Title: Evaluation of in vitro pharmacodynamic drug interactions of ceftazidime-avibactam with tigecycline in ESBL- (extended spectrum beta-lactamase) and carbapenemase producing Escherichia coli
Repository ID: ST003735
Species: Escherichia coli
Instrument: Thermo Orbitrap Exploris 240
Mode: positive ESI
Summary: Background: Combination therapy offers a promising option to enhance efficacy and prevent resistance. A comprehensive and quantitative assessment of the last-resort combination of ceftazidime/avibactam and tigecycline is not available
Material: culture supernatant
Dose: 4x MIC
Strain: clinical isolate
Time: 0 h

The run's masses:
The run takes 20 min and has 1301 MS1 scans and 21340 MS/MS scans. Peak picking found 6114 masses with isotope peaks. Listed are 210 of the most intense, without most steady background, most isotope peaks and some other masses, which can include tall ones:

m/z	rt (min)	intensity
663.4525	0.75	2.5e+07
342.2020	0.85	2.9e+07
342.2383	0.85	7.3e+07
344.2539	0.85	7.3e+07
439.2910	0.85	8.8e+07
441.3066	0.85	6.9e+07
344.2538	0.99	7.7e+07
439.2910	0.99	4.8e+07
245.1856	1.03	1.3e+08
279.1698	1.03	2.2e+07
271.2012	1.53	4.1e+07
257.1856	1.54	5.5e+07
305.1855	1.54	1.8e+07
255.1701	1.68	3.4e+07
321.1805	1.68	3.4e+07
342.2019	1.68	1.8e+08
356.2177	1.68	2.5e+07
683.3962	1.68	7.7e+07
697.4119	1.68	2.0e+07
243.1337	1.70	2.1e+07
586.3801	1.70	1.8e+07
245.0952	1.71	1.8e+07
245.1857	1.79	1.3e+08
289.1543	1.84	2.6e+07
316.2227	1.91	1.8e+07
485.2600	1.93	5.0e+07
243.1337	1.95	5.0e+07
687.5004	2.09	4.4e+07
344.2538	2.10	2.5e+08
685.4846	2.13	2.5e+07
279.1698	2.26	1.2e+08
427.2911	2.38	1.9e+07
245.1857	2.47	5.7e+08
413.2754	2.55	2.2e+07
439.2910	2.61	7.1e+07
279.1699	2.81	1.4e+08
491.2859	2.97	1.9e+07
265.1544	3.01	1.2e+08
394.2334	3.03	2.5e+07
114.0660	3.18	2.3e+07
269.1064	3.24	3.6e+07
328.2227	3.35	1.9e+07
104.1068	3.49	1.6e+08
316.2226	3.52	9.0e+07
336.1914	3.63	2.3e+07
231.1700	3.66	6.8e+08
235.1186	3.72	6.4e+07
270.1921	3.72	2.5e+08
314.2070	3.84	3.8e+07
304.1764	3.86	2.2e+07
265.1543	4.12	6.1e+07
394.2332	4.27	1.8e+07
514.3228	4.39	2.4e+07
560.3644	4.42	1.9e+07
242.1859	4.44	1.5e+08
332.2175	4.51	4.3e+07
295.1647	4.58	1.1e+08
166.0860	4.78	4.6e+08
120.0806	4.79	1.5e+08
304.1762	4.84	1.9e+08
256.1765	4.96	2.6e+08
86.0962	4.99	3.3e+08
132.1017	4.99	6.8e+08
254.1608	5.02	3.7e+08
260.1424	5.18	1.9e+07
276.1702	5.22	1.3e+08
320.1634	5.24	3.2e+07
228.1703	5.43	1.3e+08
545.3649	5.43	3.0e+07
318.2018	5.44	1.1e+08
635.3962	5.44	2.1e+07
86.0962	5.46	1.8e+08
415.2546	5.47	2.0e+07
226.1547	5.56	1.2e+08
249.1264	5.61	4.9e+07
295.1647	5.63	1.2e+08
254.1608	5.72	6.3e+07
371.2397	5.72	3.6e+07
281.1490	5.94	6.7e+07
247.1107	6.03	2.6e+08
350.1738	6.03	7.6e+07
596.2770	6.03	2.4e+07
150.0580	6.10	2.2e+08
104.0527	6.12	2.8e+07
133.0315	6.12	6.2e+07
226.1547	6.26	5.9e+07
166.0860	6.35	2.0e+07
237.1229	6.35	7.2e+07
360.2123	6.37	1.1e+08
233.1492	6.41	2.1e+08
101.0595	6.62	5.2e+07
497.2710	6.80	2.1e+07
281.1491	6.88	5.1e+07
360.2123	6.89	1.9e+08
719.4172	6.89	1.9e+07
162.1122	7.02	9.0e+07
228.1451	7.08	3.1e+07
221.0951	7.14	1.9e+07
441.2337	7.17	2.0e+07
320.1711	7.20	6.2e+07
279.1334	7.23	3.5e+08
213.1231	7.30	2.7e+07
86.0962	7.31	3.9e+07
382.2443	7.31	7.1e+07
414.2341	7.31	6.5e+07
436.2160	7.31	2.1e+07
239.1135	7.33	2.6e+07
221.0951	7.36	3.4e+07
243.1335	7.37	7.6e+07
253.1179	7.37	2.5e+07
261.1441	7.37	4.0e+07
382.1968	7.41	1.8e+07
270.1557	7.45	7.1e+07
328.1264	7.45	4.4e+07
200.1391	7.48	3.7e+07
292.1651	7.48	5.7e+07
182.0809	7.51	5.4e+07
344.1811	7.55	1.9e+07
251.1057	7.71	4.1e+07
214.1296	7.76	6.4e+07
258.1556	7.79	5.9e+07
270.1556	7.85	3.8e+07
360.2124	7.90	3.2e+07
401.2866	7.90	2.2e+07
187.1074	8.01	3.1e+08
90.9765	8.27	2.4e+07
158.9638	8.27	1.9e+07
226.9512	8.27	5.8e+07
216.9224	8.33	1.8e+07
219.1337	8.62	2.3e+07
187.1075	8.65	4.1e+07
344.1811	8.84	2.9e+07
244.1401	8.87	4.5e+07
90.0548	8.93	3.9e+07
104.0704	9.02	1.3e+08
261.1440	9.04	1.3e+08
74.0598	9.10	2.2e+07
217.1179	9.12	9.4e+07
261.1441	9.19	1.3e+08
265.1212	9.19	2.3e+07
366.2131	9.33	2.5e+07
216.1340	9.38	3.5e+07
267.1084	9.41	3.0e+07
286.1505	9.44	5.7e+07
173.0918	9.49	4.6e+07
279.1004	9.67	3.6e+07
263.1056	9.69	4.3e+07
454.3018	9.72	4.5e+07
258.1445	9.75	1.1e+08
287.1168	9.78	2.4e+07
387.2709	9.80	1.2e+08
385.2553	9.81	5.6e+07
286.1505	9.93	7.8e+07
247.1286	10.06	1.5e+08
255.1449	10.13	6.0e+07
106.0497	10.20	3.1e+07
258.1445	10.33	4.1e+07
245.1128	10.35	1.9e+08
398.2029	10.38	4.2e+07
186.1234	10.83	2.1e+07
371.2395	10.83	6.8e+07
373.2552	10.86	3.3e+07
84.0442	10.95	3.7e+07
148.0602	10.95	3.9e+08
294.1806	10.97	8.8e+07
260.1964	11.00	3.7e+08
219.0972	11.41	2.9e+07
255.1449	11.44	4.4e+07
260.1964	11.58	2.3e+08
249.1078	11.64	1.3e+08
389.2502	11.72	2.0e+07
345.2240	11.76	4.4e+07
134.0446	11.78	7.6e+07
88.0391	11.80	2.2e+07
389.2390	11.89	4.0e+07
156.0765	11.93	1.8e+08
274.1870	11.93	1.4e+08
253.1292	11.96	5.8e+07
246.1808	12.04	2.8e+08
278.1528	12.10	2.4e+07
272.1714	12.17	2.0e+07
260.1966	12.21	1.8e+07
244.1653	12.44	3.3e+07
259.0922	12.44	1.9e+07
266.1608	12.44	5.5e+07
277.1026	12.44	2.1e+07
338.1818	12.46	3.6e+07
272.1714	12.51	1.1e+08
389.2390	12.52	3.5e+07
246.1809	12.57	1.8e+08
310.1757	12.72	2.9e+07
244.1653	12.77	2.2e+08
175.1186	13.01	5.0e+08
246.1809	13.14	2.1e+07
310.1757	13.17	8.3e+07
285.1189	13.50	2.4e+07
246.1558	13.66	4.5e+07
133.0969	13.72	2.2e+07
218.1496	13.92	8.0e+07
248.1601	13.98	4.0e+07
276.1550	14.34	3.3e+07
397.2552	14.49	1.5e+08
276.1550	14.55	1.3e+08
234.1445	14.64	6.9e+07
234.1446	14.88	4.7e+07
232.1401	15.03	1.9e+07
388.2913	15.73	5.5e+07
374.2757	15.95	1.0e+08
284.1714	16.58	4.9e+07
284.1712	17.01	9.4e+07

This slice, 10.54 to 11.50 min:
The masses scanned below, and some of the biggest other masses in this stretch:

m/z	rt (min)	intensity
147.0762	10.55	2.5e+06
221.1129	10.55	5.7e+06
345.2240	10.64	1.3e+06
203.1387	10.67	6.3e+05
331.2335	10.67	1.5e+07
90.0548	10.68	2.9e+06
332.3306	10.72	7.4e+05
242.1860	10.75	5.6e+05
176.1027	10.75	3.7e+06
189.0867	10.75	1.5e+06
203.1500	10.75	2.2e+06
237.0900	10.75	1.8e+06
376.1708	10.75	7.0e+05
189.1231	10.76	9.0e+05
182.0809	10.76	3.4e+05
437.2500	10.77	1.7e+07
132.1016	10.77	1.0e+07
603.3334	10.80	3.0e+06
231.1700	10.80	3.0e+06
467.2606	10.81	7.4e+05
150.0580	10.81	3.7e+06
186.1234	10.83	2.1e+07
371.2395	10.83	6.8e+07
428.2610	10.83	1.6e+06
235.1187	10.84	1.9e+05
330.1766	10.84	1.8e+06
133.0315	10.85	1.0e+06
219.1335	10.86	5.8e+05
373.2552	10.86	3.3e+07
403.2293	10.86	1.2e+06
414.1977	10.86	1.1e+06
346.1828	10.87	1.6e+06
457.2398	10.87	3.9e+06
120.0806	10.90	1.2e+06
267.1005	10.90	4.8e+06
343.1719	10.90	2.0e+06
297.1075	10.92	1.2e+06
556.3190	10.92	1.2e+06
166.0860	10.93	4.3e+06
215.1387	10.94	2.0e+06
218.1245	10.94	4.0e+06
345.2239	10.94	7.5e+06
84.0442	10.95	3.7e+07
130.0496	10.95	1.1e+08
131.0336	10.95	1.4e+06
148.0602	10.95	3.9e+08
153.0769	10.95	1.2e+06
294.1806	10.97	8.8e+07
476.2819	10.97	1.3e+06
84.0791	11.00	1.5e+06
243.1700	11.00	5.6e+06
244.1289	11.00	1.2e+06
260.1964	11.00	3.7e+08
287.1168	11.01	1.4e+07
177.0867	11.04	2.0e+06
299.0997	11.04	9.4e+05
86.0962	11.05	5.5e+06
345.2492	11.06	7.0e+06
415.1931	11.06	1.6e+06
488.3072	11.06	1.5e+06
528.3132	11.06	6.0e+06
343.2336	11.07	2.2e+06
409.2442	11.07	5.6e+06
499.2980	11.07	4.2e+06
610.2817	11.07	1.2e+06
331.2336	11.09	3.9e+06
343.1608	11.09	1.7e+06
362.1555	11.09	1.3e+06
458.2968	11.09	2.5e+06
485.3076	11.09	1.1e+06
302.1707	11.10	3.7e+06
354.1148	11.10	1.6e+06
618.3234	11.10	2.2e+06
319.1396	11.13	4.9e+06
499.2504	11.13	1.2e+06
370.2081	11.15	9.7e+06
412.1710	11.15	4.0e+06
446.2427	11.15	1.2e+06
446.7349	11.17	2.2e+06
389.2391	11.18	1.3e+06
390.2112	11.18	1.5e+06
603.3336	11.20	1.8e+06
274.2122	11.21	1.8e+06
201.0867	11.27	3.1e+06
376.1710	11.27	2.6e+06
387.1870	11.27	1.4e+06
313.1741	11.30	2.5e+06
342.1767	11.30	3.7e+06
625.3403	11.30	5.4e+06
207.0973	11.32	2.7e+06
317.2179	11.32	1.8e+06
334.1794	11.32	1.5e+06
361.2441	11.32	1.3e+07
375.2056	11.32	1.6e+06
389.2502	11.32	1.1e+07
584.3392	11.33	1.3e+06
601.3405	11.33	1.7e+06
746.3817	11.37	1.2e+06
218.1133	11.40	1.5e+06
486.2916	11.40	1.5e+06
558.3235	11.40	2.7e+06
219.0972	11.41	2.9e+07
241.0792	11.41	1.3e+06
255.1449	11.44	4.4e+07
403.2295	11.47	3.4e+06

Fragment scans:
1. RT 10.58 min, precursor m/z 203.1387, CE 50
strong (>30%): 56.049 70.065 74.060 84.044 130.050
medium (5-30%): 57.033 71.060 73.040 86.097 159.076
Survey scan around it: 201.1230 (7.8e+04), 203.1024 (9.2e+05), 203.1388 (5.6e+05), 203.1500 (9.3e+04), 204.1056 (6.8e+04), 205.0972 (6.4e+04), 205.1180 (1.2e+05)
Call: Likely formula C9H18N2O3 ([M+H]+, ion C9H19N2O3+). Estimated probability 0.91. Likely class: Carboxylic acids and derivatives.
Peak assignments:
56.049: C3H6N+
57.033: C3H5O+
70.065: C4H8N+
71.060: C3H7N2+
73.040: C2H5N2O+
74.060: C3H8NO+
84.044: C4H6NO+
86.097: C5H12N+
130.050: C5H8NO3+
159.076: C6H11N2O3+

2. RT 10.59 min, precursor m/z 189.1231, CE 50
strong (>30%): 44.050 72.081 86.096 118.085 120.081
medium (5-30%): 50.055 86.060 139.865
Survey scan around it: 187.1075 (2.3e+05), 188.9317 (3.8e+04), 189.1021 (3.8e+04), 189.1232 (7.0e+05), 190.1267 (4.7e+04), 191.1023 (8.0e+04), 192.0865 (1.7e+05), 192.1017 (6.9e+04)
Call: Ion formula C8H17N2O3+; adduct and structure open. May be an in-source fragment. Estimated probability 1.00.
Peak assignments:
44.050: C2H6N+
72.081: C4H10N+
86.060: C4H8NO+
86.096: C5H12N+
118.085: C5H12NO2+

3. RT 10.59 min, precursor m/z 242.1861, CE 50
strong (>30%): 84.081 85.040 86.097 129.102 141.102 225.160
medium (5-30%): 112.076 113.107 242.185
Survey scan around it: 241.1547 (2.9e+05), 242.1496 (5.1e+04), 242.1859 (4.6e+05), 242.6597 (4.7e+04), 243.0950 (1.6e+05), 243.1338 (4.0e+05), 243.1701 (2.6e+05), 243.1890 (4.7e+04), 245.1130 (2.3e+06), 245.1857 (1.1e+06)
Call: Likely formula C12H23N3O2 ([M+H]+, ion C12H24N3O2+). Estimated probability 0.75.
Possible structures for C12H23N3O2 [M+H]+ (probability):
3-(4-aminobutyl)-6-(2-methylpropyl)piperazine-2,5-dione, CC(C)CC1NC(=O)C(CCCCN)NC1=O: 24%
3-(4-aminobutyl)-6-[(2S)-butan-2-yl]piperazine-2,5-dione, CCC(C)C1NC(=O)C(CCCCN)NC1=O (in silico): 4%
other: 72%
Peak assignments:
84.081: C5H10N+
85.040: C3H5N2O+
86.097: C5H12N+
112.076: C6H10NO+
113.107: C6H13N2+
129.102: C6H13N2O+
141.102: C7H13N2O+
225.160: C12H21N2O2+
242.185: C12H24N3O2+ precursor

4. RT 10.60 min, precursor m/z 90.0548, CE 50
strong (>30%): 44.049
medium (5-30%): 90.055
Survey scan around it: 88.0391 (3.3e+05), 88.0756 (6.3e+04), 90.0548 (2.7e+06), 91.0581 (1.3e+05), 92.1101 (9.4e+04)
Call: Ion formula C3H8NO2+; adduct and structure open. Estimated probability 1.00. Likely class: Carboxylic acids and derivatives. May be an in-source fragment.
Peak assignments:
44.049: C2H6N+
90.055: C3H8NO2+ precursor

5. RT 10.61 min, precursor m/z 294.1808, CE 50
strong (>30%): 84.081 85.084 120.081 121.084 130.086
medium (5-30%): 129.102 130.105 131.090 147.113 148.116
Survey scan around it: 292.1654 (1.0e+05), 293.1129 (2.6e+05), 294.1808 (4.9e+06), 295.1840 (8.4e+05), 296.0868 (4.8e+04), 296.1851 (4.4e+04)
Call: Likely formula C15H23N3O3 ([M+H]+, ion C15H24N3O3+). Estimated probability 0.99. Likely class: Carboxylic acids and derivatives.
Possible structures for C15H23N3O3 [M+H]+ (probability):
phenylalanyllysine, NCCCCC(NC(=O)C(N)Cc1ccccc1)C(=O)O: 45%
Lysylphenylalanine, NCCCCC(N)C(=O)NC(Cc1ccccc1)C(=O)O: 22%
other: 33%
Peak assignments:
84.081: C5H10N+
120.081: C8H10N+
129.102: C6H13N2O+
130.086: C6H12NO2+
147.113: C6H15N2O2+

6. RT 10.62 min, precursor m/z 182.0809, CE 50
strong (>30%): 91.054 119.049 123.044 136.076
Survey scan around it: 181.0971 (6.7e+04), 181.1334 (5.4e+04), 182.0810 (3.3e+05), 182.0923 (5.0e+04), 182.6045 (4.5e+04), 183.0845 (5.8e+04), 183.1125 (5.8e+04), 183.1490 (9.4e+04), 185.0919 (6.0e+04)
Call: Ion formula C9H12NO3+; adduct and structure open. Estimated probability 1.00. Likely class: Carboxylic acids and derivatives. May be an in-source fragment.
Peak assignments:
91.054: C7H7+
119.049: C8H7O+
123.044: C7H7O2+
136.076: C8H10NO+

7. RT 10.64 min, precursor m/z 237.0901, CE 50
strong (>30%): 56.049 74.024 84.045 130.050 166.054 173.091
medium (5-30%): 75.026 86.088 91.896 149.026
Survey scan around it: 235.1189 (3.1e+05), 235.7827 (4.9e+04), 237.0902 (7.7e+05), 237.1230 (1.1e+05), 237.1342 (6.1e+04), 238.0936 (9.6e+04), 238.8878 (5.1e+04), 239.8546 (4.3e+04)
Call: Likely formula C8H16N2O4S ([M+H]+, ion C8H17N2O4S+). Estimated probability 0.99.
Possible structures for C8H16N2O4S [M+H]+ (probability):
2-(2-aminopropanoylamino)-4-methylsulfinylbutanoic acid, CC(N)C(=O)NC(CCS(C)=O)C(=O)O: 28%
other: 72%
Peak assignments:
56.049: C3H6N+
74.024: C2H4NO2+
84.045: C4H6NO+
130.050: C5H8NO3+
149.026: C5H9O3S+
166.054: C5H12NO3S+

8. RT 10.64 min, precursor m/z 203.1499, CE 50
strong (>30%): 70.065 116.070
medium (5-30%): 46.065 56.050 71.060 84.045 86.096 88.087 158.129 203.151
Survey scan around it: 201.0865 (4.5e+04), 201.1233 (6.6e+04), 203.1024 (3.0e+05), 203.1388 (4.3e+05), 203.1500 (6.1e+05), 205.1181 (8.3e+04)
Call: Likely formula C8H18N4O2 ([M+H]+, ion C8H19N4O2+). Estimated probability 0.97. Likely class: Carboxylic acids and derivatives.
Peak assignments:
46.065: C2H8N+
56.050: C3H6N+
70.065: C4H8N+
71.060: C3H7N2+
84.045: C4H6NO+
86.096: C5H12N+
88.087: C3H10N3+
116.070: C5H10NO2+
158.129: C7H16N3O+
203.151: C8H19N4O2+ precursor

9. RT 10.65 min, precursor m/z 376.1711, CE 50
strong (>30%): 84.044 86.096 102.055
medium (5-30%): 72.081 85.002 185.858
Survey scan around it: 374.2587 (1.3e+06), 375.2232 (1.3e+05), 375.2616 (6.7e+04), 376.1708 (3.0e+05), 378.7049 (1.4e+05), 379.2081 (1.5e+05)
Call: Likely formula C15H25N3O8 ([M+H]+, ion C15H26N3O8+). Estimated probability 0.97.
Peak assignments:
72.081: C4H10N+
84.044: C4H6NO+
86.096: C5H12N+
102.055: C4H8NO2+

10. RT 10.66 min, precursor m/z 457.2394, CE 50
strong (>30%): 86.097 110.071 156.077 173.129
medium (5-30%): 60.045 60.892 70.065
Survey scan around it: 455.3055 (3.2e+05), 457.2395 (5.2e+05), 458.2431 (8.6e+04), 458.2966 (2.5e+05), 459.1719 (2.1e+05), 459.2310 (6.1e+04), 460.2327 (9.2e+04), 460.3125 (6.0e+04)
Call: Ion formula C19H33N6O7+; adduct and structure open. Estimated probability 1.00.
Peak assignments:
60.045: C2H6NO+
70.065: C4H8N+
86.097: C5H12N+
110.071: C5H8N3+
156.077: C6H10N3O2+
173.129: C8H17N2O2+

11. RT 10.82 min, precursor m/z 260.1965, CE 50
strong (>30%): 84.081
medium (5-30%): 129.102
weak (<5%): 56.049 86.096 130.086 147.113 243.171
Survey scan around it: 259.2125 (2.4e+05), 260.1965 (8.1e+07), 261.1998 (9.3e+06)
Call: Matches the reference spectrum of H-Lys-Leu-OH. Formula C12H25N3O3, ion [M+H]+, structure CC(C)CC(NC(=O)C(N)CCCCN)C(=O)O. Regioisomers cannot be ruled out by MS2.
Peak assignments:
56.049: C3H6N+
84.081: C5H10N+
86.096: C5H12N+
129.102: C6H13N2O+
130.086: C6H12NO2+
147.113: C6H15N2O2+
243.171: C12H23N2O3+

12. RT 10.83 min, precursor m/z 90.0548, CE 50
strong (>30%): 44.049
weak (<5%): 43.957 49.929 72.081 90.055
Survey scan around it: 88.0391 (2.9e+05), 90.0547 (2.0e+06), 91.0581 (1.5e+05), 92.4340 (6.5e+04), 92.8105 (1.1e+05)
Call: Likely formula C3H7NO2 ([M+H]+, ion C3H8NO2+). Estimated probability 0.83.
Possible structures for C3H7NO2 [M+H]+ (probability):
Sarcosine, CNCC(=O)O: 37%
other: 63%
Peak assignments:
44.049: C2H6N+
90.055: C3H8NO2+ precursor

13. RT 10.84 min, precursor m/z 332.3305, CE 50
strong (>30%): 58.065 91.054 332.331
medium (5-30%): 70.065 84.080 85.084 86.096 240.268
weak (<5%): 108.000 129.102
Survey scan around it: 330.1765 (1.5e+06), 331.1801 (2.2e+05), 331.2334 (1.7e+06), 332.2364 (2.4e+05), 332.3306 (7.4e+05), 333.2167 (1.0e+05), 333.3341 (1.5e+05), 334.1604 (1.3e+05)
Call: Ion formula C23H42N+; adduct and structure open. Estimated probability 1.00.
Peak assignments:
58.065: C3H8N+
70.065: C4H8N+
84.080: C5H10N+
86.096: C5H12N+
91.054: C7H7+
240.268: C16H34N+
332.331: C23H42N+ precursor

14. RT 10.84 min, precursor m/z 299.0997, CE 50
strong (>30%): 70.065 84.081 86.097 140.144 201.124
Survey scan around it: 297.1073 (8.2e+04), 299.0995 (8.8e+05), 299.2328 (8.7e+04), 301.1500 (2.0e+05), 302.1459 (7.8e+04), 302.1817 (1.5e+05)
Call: Likely formula C9H19N2O7P ([M+H]+, ion C9H20N2O7P+). This scan alone may not settle the call. Estimated probability 0.77.
Possible structures for C9H19N2O7P [M+H]+ (probability):
CC(C)CC(NC(=O)C(N)COP(=O)(O)O)C(=O)O (in silico): 8%
CC(C)CC(N)C(=O)NC(COP(=O)(O)O)C(=O)O (in silico): 3%
other: 89%
Peak assignments:
70.065: C4H8N+
84.081: C5H10N+
86.097: C5H12N+
140.144: C9H18N+
201.124: C9H17N2O3+

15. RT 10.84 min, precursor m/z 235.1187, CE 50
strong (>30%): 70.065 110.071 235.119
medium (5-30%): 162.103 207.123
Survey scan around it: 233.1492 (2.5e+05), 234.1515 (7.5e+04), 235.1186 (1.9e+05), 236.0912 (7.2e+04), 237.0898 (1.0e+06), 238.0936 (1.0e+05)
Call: [M+H]+ of C11H14N4O2, probably Cyclo(his-pro), O=C1C(Cc2cnc[nH]2)N=C(O)C2CCCN12. Estimated probability 0.85.
Possible structures for C11H14N4O2 [M+H]+ (probability):
Cyclo(his-pro), O=C1C(Cc2cnc[nH]2)N=C(O)C2CCCN12: 85%
other: 15%
Peak assignments:
70.065: C4H8N+ pyrrolinium (proline/pyrrolidine immonium)
110.071: C5H8N3+ histidine immonium
162.103: C9H12N3+
207.123: C10H15N4O+
235.119: C11H15N4O2+ precursor

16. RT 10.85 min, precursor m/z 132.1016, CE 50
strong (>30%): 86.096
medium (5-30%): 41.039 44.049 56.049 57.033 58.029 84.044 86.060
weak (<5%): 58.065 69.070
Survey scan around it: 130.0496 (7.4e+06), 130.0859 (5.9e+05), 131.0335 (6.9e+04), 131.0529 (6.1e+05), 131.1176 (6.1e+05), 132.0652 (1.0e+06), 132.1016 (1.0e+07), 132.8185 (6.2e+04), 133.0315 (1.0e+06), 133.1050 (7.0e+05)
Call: Level 3: C6H13NO2 | [M+H]+ | Leucine or isomer | CC(C)CC(N)C(=O)O.
Peak assignments:
41.039: C3H5+
44.049: C2H6N+
69.070: C5H9+
86.096: C5H12N+

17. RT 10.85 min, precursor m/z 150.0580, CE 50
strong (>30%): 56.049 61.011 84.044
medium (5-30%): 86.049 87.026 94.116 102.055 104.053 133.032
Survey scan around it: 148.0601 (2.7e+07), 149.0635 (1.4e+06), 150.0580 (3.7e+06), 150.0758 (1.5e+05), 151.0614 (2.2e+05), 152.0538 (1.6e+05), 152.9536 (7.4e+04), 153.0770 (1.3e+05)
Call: Putatively Methionine (C5H11NO2S, [M+H]+): CSCCC(N)C(=O)O.
Peak assignments:
56.049: C3H6N+
61.011: C2H5S+
84.044: C4H6NO+
87.026: C4H7S+
102.055: C4H8NO2+
104.053: C4H10NS+
133.032: C5H9O2S+

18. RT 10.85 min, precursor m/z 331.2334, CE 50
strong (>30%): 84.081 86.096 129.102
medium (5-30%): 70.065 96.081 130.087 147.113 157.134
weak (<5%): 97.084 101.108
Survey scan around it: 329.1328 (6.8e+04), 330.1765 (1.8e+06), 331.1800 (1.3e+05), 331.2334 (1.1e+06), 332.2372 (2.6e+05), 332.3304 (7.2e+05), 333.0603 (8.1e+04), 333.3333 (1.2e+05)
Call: Likely formula C15H30N4O4 ([M+H]+, ion C15H31N4O4+). Estimated probability 0.99.
Peak assignments:
70.065: C4H8N+
84.081: C5H10N+
86.096: C5H12N+
96.081: C6H10N+
101.108: C5H13N2+
129.102: C6H13N2O+
130.087: C6H12NO2+
147.113: C6H15N2O2+

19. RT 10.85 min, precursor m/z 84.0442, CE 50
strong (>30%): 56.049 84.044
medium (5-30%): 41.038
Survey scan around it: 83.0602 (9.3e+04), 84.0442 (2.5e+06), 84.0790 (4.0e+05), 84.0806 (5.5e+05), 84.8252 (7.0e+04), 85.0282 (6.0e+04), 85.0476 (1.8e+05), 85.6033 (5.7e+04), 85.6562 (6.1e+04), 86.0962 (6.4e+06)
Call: Ion formula C4H6NO+; adduct and structure open. Estimated probability 1.00.
Peak assignments:
41.038: C3H5+
56.049: C3H6N+
84.044: C4H6NO+ precursor

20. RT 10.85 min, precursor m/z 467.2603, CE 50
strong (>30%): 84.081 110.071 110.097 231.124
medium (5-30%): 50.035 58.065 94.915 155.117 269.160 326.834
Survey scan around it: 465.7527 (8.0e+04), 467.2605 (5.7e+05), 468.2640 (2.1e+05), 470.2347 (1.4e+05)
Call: Ion C21H35N6O6+; neutral C21H34N6O6, RDBE 8; structure open.
Peak assignments:
58.065: C3H8N+
84.081: C5H10N+
110.071: C5H8N3+
110.097: C7H12N+
155.117: C8H15N2O+
231.124: C12H15N4O+
269.160: C12H21N4O3+

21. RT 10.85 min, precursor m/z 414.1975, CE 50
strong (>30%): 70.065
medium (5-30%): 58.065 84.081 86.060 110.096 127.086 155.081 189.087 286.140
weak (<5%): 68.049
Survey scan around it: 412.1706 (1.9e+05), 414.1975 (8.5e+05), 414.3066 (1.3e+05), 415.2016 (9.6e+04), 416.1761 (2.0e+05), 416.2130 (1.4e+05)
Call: Likely formula C17H27N5O7 ([M+H]+, ion C17H28N5O7+). Estimated probability 0.93.
Peak assignments:
58.065: C3H8N+
68.049: C4H6N+
70.065: C4H8N+
84.081: C5H10N+
86.060: C4H8NO+
110.096: C7H12N+
127.086: C6H11N2O+
155.081: C7H11N2O2+
189.087: C7H13N2O4+
286.140: C12H20N3O5+

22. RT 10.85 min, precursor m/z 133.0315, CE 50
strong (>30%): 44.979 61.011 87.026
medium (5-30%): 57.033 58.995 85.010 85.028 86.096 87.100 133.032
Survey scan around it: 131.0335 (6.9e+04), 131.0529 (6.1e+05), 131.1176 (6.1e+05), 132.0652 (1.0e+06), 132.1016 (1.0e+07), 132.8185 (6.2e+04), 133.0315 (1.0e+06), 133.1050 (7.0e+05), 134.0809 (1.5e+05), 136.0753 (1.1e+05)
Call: Ion formula C5H9O2S+; adduct and structure open. Estimated probability 1.00.
Peak assignments:
44.979: CHS+
57.033: C3H5O+
58.995: C2H3S+
61.011: C2H5S+
85.010: C4H5S+
85.028: C4H5O2+
87.026: C4H7S+
133.032: C5H9O2S+ precursor

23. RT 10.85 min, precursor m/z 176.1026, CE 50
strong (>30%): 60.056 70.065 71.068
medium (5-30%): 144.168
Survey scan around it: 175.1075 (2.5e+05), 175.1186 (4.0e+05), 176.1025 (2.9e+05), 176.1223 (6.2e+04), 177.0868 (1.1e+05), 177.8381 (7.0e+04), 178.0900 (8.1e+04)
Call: Likely formula C6H13N3O3 ([M+H]+, ion C6H14N3O3+). Estimated probability 0.97.
Possible structures for C6H13N3O3 [M+H]+ (probability):
Citrulline, NC(=O)NCCCC(N)C(=O)O: 33%
5-Guanidino-2-hydroxypentanoic acid, N=C(N)NCCCC(O)C(=O)O: 10%
other: 57%
Peak assignments:
70.065: C4H8N+

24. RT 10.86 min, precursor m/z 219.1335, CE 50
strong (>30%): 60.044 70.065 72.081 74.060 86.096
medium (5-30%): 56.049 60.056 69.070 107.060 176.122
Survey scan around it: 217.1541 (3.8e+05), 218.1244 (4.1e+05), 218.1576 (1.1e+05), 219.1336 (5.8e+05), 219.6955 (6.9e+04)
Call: Likely formula C9H18N2O4 ([M+H]+, ion C9H19N2O4+). Estimated probability 0.97. Likely class: Carboxylic acids and derivatives.
Peak assignments:
56.049: C3H6N+
60.044: C2H6NO+
69.070: C5H9+
70.065: C4H8N+
72.081: C4H10N+
74.060: C3H8NO+
86.096: C5H12N+
107.060: C6H7N2+

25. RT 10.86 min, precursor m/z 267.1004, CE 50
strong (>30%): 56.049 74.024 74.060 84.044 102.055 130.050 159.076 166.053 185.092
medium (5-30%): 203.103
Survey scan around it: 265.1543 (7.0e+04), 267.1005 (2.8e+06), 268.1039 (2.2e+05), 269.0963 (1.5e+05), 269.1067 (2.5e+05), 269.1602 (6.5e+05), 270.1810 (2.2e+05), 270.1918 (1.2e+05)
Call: Likely formula C9H18N2O5S ([M+H]+, ion C9H19N2O5S+). Estimated probability 1.00.
Possible structures for C9H18N2O5S [M+H]+ (probability):
CC(O)C(N)C(=O)NC(CCS(C)=O)C(=O)O: 31%
other: 69%
Peak assignments:
56.049: C3H6N+
74.024: C2H4NO2+
74.060: C3H8NO+
84.044: C4H6NO+
102.055: C4H8NO2+
130.050: C5H8NO3+
159.076: C6H11N2O3+
166.053: C5H12NO3S+
185.092: C8H13N2O3+
203.103: C8H15N2O4+

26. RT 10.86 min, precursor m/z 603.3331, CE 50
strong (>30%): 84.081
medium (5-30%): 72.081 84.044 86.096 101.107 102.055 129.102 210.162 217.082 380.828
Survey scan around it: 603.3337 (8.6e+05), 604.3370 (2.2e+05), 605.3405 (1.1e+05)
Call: Likely formula C26H46N6O10 ([M+H]+, ion C26H47N6O10+). Estimated probability 0.97.
Peak assignments:
72.081: C4H10N+
84.044: C4H6NO+
84.081: C5H10N+
86.096: C5H12N+
101.107: C5H13N2+
102.055: C4H8NO2+
129.102: C6H13N2O+
217.082: C8H13N2O5+

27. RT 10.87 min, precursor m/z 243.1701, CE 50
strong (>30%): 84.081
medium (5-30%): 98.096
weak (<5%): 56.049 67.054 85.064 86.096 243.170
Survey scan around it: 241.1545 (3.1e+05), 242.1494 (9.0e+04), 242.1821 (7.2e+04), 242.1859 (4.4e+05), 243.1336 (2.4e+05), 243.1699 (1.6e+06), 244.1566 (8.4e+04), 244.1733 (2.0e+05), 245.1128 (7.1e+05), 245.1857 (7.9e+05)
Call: Elutes with scan 11, and the two masses fit one molecule, C12H25N3O3, as [M+H]+ there and [M+H-NH3]+ here. That would make the ion C12H23N2O3+.
Peak assignments:
56.049: C3H6N+
84.081: C5H10N+
98.096: C6H12N+
243.170: C12H23N2O3+ precursor

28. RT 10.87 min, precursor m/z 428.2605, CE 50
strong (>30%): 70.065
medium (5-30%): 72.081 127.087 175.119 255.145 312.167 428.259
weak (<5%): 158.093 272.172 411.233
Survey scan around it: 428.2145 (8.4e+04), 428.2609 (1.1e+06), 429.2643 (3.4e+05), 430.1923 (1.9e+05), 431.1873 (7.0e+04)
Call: Likely formula C18H33N7O5 ([M+H]+, ion C18H34N7O5+). Estimated probability 0.99. Likely class: Polypeptides.
Possible structures for C18H33N7O5 [M+H]+ (probability):
CC(C)C(N)C(=O)NCC(=O)N1CCCC1C(=O)NC(CCCNC(=N)N)C(=O)O (in silico): 11%
other: 89%
Peak assignments:
70.065: C4H8N+
72.081: C4H10N+
127.087: C6H11N2O+
158.093: C6H12N3O2+
175.119: C6H15N4O2+
255.145: C11H19N4O3+
312.167: C13H22N5O4+
428.259: C18H34N7O5+ precursor

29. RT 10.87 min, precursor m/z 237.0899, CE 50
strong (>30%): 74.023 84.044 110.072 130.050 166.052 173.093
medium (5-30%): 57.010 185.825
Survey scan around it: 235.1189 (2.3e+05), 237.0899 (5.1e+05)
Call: Likely formula C8H16N2O4S ([M+H]+, ion C8H17N2O4S+). Estimated probability 0.96.
Possible structures for C8H16N2O4S [M+H]+ (probability):
2-(2-aminopropanoylamino)-4-methylsulfinylbutanoic acid, CC(N)C(=O)NC(CCS(C)=O)C(=O)O: 28%
other: 72%
Peak assignments:
74.023: C2H4NO2+
84.044: C4H6NO+
130.050: C5H8NO3+
166.052: C5H12NO3S+
173.093: C7H13N2O3+

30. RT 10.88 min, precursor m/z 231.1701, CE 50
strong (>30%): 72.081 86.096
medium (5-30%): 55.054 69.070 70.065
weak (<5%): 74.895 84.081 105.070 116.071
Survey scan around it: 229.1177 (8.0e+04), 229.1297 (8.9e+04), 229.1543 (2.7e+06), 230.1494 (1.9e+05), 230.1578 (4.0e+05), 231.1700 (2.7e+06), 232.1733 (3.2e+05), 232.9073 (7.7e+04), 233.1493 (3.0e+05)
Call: Level 3: C11H22N2O3 | [M+H]+ | ValylIsoleucine or isomer | CCC(C)C(NC(=O)C(N)C(C)C)C(=O)O.
Peak assignments:
55.054: C4H7+
70.065: C4H8N+
72.081: C4H10N+
84.081: C5H10N+
86.096: C5H12N+
116.071: C5H10NO2+

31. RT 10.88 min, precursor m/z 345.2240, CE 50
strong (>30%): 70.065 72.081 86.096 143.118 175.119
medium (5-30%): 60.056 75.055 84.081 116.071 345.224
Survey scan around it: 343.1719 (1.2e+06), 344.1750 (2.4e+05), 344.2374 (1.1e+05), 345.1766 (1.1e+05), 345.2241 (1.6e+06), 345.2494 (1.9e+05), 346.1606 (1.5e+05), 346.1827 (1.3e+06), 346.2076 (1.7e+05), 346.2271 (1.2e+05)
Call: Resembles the [M+H]+ spectrum of isoleucylarginine (CCC(C)C(N)C(=O)NC(CCCN=C(N)N)C(=O)O, m/z 288.2030); the precursor differs by +C2H3NO. Likely C14H28N6O4, observed as [M+H]+. The scaffold is a hypothesis.
Peak assignments:
70.065: C4H8N+
72.081: C4H10N+
84.081: C5H10N+
86.096: C5H12N+
116.071: C5H10NO2+
143.118: C7H15N2O+
175.119: C6H15N4O2+
345.224: C14H29N6O4+ precursor

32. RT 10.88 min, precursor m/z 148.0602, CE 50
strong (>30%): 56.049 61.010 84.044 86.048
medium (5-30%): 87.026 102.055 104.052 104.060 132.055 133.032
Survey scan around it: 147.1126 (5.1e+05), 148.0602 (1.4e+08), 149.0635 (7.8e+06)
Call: Ion formula C5H10NO4+; adduct and structure open. May be an in-source fragment. Estimated probability 1.00.
Peak assignments:
56.049: C3H6N+
84.044: C4H6NO+
102.055: C4H8NO2+

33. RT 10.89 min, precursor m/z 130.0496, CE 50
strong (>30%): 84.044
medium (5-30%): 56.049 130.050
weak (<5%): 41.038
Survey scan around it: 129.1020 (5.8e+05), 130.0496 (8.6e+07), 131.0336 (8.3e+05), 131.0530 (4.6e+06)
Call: Ion formula C5H8NO3+; adduct and structure open. Estimated probability 1.00.
Possible structures for C5H7NO3 [M+H]+ (probability):
Pyroglutamic acid, O=C1CCC(C(=O)O)N1: 7%
5-hydroxy-2,3-dihydro-1H-pyrrole-2-carboxylic acid, O=C(O)C1CC=C(O)N1: 4%
other: 89%
Peak assignments:
56.049: C3H6N+
84.044: C4H6NO+
130.050: C5H8NO3+ precursor

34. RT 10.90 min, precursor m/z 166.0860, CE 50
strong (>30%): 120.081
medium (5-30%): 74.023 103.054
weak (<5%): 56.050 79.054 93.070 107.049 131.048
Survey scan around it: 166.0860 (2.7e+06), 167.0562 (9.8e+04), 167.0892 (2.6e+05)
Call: [M+H]+, C9H11NO2, NC(Cc1ccccc1)C(=O)O, Phenylalanine [level 2].
Peak assignments:
79.054: C6H7+
93.070: C7H9+
103.054: C8H7+
107.049: C7H7O+
120.081: C8H10N+
131.048: C9H7O+

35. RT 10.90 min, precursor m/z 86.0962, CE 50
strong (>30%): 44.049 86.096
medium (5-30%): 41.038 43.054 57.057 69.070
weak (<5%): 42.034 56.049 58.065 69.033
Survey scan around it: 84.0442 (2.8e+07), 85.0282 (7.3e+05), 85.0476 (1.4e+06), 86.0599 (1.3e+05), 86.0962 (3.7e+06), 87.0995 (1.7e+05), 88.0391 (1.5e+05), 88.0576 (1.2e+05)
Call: Ion formula C5H12N+; adduct and structure open. May be an in-source fragment. Estimated probability 1.00.
Peak assignments:
41.038: C3H5+
43.054: C3H7+
44.049: C2H6N+
56.049: C3H6N+
69.070: C5H9+
86.096: C5H12N+ precursor

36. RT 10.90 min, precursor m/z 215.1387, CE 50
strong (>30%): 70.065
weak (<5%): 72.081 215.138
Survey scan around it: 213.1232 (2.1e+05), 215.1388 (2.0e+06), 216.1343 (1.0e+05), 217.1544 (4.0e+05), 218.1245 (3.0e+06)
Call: Ion formula C10H19N2O3+; adduct and structure open. May be an in-source fragment. Estimated probability 1.00.
Peak assignments:
70.065: C4H8N+
215.138: C10H19N2O3+ precursor

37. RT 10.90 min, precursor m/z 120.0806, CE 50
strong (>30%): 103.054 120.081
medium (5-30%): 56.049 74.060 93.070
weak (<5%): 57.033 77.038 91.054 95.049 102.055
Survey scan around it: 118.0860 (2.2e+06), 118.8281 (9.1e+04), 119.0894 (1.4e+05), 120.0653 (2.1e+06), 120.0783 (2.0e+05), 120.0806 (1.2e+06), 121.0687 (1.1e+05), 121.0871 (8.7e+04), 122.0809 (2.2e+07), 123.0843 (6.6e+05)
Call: Ion formula C8H10N+; adduct and structure open. May be an in-source fragment. Estimated probability 1.00.
Peak assignments:
56.049: C3H6N+
77.038: C6H5+
91.054: C7H7+
93.070: C7H9+
103.054: C8H7+
120.081: C8H10N+ precursor

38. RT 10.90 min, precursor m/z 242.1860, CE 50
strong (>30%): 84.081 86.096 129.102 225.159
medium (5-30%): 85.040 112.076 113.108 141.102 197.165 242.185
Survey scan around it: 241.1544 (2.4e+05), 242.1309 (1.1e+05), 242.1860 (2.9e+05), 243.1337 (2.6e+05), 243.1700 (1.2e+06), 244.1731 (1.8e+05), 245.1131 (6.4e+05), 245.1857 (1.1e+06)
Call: Likely formula C12H23N3O2 ([M+H]+, ion C12H24N3O2+). Estimated probability 0.75.
Possible structures for C12H23N3O2 [M+H]+ (probability):
3-(4-aminobutyl)-6-(2-methylpropyl)piperazine-2,5-dione, CC(C)CC1NC(=O)C(CCCCN)NC1=O: 24%
3-(4-aminobutyl)-6-[(2S)-butan-2-yl]piperazine-2,5-dione, CCC(C)C1NC(=O)C(CCCCN)NC1=O (in silico): 4%
other: 72%
Peak assignments:
84.081: C5H10N+
85.040: C3H5N2O+
86.096: C5H12N+
112.076: C6H10NO+
113.108: C6H13N2+
129.102: C6H13N2O+
141.102: C7H13N2O+
197.165: C11H21N2O+
225.159: C12H21N2O2+
242.185: C12H24N3O2+ precursor

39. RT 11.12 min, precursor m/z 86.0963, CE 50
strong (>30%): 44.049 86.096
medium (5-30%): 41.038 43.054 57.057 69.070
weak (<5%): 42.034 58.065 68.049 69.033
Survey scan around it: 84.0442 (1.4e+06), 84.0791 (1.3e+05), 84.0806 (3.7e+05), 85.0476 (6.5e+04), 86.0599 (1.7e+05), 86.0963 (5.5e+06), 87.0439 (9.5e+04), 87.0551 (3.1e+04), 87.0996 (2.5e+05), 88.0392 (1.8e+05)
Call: Ion formula C5H12N+; adduct and structure open. Estimated probability 1.00.
Peak assignments:
41.038: C3H5+
42.034: C2H4N+
43.054: C3H7+
44.049: C2H6N+
69.070: C5H9+
86.096: C5H12N+ precursor

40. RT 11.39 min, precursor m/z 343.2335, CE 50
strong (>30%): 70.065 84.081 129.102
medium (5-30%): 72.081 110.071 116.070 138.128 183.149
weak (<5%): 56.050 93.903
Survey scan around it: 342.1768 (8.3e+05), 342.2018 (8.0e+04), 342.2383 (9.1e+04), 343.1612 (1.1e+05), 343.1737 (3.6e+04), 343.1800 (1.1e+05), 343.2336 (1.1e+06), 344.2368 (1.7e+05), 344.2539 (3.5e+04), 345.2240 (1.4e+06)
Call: [M+H]+ of C16H30N4O4; a weak lead is Lys-Val-Pro, CC(C)C(NC(=O)C(N)CCCCN)C(=O)N1CCCC1C(=O)O or something close to it. Estimated probability 0.50.
Possible structures for C16H30N4O4 [M+H]+ (probability):
Lys-Val-Pro, CC(C)C(NC(=O)C(N)CCCCN)C(=O)N1CCCC1C(=O)O: 38%
Val-Lys-Pro, CC(C)C(N)C(=O)NC(CCCCN)C(=O)N1CCCC1C(=O)O: 3%
other: 59%
Peak assignments:
56.050: C3H6N+
70.065: C4H8N+
72.081: C4H10N+
84.081: C5H10N+
110.071: C5H8N3+
116.070: C5H10NO2+
129.102: C6H13N2O+
138.128: C9H16N+
183.149: C10H19N2O+

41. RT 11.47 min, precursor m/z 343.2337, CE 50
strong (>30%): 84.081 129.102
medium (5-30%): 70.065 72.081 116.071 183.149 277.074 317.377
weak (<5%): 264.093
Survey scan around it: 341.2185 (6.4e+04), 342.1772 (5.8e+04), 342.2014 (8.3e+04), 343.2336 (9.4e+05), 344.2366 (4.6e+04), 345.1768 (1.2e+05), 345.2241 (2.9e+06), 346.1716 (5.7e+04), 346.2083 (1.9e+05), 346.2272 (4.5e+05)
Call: [M+H]+ of C16H30N4O4; a weak lead is Lys-Val-Pro, CC(C)C(NC(=O)C(N)CCCCN)C(=O)N1CCCC1C(=O)O or something close to it. Estimated probability 0.50. Likely class: Carboxylic acids and derivatives.
Possible structures for C16H30N4O4 [M+H]+ (probability):
Lys-Val-Pro, CC(C)C(NC(=O)C(N)CCCCN)C(=O)N1CCCC1C(=O)O: 38%
Val-Lys-Pro, CC(C)C(N)C(=O)NC(CCCCN)C(=O)N1CCCC1C(=O)O: 3%
other: 59%
Peak assignments:
70.065: C4H8N+
72.081: C4H10N+
84.081: C5H10N+
116.071: C5H10NO2+
129.102: C6H13N2O+
183.149: C10H19N2O+

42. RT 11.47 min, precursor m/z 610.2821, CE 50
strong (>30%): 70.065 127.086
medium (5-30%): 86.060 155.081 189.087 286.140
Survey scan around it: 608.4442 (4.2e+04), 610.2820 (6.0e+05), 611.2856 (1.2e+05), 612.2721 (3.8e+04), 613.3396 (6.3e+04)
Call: [M+H]+ of C26H39N7O10; a weak lead is NCC(=O)N1CCCC1C(=O)N1CC(O)CC1C(=O)NCC(=O)N1CCCC1C(=O)N1CC(O)CC1C(=O)NCC(=O)O or something close to it. Estimated probability 0.56.
Peak assignments:
70.065: C4H8N+
86.060: C4H8NO+
127.086: C6H11N2O+
155.081: C7H11N2O2+

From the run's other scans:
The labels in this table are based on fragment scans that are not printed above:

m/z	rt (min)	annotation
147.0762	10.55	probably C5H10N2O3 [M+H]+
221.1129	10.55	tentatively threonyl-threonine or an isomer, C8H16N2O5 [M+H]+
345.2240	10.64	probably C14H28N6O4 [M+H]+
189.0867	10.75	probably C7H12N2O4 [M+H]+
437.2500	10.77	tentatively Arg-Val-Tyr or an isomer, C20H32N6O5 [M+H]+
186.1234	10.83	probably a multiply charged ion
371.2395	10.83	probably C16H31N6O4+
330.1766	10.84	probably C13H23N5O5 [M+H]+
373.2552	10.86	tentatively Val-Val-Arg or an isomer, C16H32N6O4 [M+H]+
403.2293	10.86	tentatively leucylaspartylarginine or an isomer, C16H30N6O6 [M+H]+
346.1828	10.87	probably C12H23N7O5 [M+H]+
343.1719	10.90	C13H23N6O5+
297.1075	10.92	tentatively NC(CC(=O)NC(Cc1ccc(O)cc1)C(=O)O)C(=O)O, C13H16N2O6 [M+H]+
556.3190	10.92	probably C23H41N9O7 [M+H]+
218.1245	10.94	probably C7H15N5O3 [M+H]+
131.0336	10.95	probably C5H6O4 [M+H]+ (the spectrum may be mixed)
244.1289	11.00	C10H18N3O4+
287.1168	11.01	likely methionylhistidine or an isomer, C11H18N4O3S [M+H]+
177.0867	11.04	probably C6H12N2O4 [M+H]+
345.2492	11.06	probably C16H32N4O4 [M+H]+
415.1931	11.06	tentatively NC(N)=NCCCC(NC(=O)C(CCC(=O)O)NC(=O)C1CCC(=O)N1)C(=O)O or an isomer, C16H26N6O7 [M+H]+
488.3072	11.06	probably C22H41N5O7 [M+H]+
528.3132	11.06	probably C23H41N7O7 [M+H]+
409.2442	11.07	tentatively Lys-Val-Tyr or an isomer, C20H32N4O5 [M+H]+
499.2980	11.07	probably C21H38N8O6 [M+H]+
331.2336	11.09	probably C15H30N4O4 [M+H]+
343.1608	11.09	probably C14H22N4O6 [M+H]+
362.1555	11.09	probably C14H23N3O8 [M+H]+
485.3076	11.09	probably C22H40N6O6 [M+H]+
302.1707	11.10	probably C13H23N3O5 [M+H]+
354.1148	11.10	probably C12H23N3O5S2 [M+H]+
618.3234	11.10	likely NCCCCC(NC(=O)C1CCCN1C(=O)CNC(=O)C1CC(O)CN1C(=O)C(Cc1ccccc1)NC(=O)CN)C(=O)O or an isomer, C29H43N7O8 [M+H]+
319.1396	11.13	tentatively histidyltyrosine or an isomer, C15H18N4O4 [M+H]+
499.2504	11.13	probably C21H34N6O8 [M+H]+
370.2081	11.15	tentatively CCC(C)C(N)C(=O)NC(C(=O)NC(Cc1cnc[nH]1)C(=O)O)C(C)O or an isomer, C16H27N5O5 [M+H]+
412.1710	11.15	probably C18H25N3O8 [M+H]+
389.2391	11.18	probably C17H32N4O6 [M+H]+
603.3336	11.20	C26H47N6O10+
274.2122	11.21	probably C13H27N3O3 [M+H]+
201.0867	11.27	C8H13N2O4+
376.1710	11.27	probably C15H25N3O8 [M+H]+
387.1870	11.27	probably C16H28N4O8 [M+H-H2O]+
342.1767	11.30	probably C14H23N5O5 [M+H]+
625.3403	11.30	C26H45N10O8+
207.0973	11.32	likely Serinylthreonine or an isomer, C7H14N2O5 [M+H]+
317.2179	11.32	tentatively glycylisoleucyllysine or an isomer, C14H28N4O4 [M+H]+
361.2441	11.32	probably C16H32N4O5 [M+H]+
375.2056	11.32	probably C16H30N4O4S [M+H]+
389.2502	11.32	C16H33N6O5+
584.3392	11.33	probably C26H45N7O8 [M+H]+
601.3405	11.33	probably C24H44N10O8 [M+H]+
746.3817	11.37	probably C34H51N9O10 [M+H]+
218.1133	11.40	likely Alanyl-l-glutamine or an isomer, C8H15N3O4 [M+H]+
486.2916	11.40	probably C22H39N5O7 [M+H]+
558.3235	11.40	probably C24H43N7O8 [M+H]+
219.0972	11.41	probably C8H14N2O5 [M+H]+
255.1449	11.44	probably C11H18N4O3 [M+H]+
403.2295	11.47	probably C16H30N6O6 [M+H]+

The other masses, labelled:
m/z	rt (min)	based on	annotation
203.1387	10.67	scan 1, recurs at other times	probably C9H18N2O3 [M+H]+ (perhaps background, or a peak's tail)
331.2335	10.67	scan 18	probably C15H30N4O4 [M+H]+
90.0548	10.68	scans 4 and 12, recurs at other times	probably C3H7NO2 [M+H]+ (perhaps background, or a peak's tail)
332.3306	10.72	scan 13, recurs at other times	C23H42N+ (perhaps background, or a peak's tail)
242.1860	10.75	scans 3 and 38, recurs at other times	probably C12H23N3O2 [M+H]+ (perhaps background, or a peak's tail)
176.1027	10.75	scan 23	probably C6H13N3O3 [M+H]+
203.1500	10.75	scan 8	probably C8H18N4O2 [M+H]+
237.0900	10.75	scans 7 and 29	probably C8H16N2O4S [M+H]+
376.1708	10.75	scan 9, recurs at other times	probably C15H25N3O8 [M+H]+ (perhaps background, or a peak's tail)
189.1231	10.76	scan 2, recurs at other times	C8H17N2O3+ (perhaps background, or a peak's tail)
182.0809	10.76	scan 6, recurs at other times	C9H12NO3+ (perhaps background, or a peak's tail)
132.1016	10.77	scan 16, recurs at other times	tentatively Leucine or an isomer, C6H13NO2 [M+H]+ (perhaps background, or a peak's tail)
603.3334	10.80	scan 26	probably C26H46N6O10 [M+H]+
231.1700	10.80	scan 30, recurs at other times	tentatively ValylIsoleucine or an isomer, C11H22N2O3 [M+H]+ (perhaps background, or a peak's tail)
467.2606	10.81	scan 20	C21H35N6O6+
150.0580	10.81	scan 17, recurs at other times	putatively Methionine, C5H11NO2S [M+H]+ (perhaps background, or a peak's tail)
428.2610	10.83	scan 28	probably C18H33N7O5 [M+H]+
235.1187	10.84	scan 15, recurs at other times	likely Cyclo(his-pro), C11H14N4O2 [M+H]+ (perhaps background, or a peak's tail)
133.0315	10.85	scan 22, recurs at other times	C5H9O2S+ (perhaps background, or a peak's tail)
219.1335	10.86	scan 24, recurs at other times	probably C9H18N2O4 [M+H]+ (perhaps background, or a peak's tail)
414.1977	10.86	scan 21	probably C17H27N5O7 [M+H]+
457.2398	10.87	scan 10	C19H33N6O7+
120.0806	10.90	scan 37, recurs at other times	C8H10N+ (perhaps background, or a peak's tail)
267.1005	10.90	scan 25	probably C9H18N2O5S [M+H]+
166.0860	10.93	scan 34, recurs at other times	putatively Phenylalanine, C9H11NO2 [M+H]+ (perhaps background, or a peak's tail)
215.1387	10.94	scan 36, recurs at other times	C10H19N2O3+ (perhaps background, or a peak's tail)
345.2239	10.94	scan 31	probably C14H28N6O4 [M+H]+
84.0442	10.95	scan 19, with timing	C4H6NO+, probably an in-source fragment of the molecule that gives 148.0602 (C5H10NO4+)
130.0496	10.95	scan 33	C5H8NO3+
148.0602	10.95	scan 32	C5H10NO4+
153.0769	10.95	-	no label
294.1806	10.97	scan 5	probably C15H23N3O3 [M+H]+
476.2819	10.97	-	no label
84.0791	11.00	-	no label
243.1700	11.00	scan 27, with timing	probably [M+H-NH3]+ of the molecule that gives 260.1964 (putatively H-Lys-Leu-OH or an isomer)
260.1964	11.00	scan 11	putatively H-Lys-Leu-OH or an isomer, C12H25N3O3 [M+H]+
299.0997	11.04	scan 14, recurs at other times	probably C9H19N2O7P [M+H]+ (perhaps background, or a peak's tail)
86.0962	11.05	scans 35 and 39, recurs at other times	C5H12N+ (perhaps background, or a peak's tail)
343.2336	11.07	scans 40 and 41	tentatively Lys-Val-Pro or an isomer, C16H30N4O4 [M+H]+
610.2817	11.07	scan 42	tentatively NCC(=O)N1CCCC1C(=O)N1CC(O)CC1C(=O)NCC(=O)N1CCCC1C(=O)N1CC(O)CC1C(=O)NCC(=O)O or an isomer, C26H39N7O10 [M+H]+
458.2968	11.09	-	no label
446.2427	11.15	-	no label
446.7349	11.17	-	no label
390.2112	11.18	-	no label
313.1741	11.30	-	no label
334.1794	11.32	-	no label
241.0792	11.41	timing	probably [M+Na]+ of the molecule that gives 219.0972 (C8H14N2O5)

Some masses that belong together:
- At 11.00 min, 2 masses probably come from one molecule, putatively H-Lys-Leu-OH or an isomer (C12H25N3O3): 260.1964 [M+H]+ and 243.1700 [M+H-NH3]+.
- At 11.41 min, 2 masses probably come from one molecule, C8H14N2O5: 219.0972 [M+H]+ and 241.0792 [M+Na]+.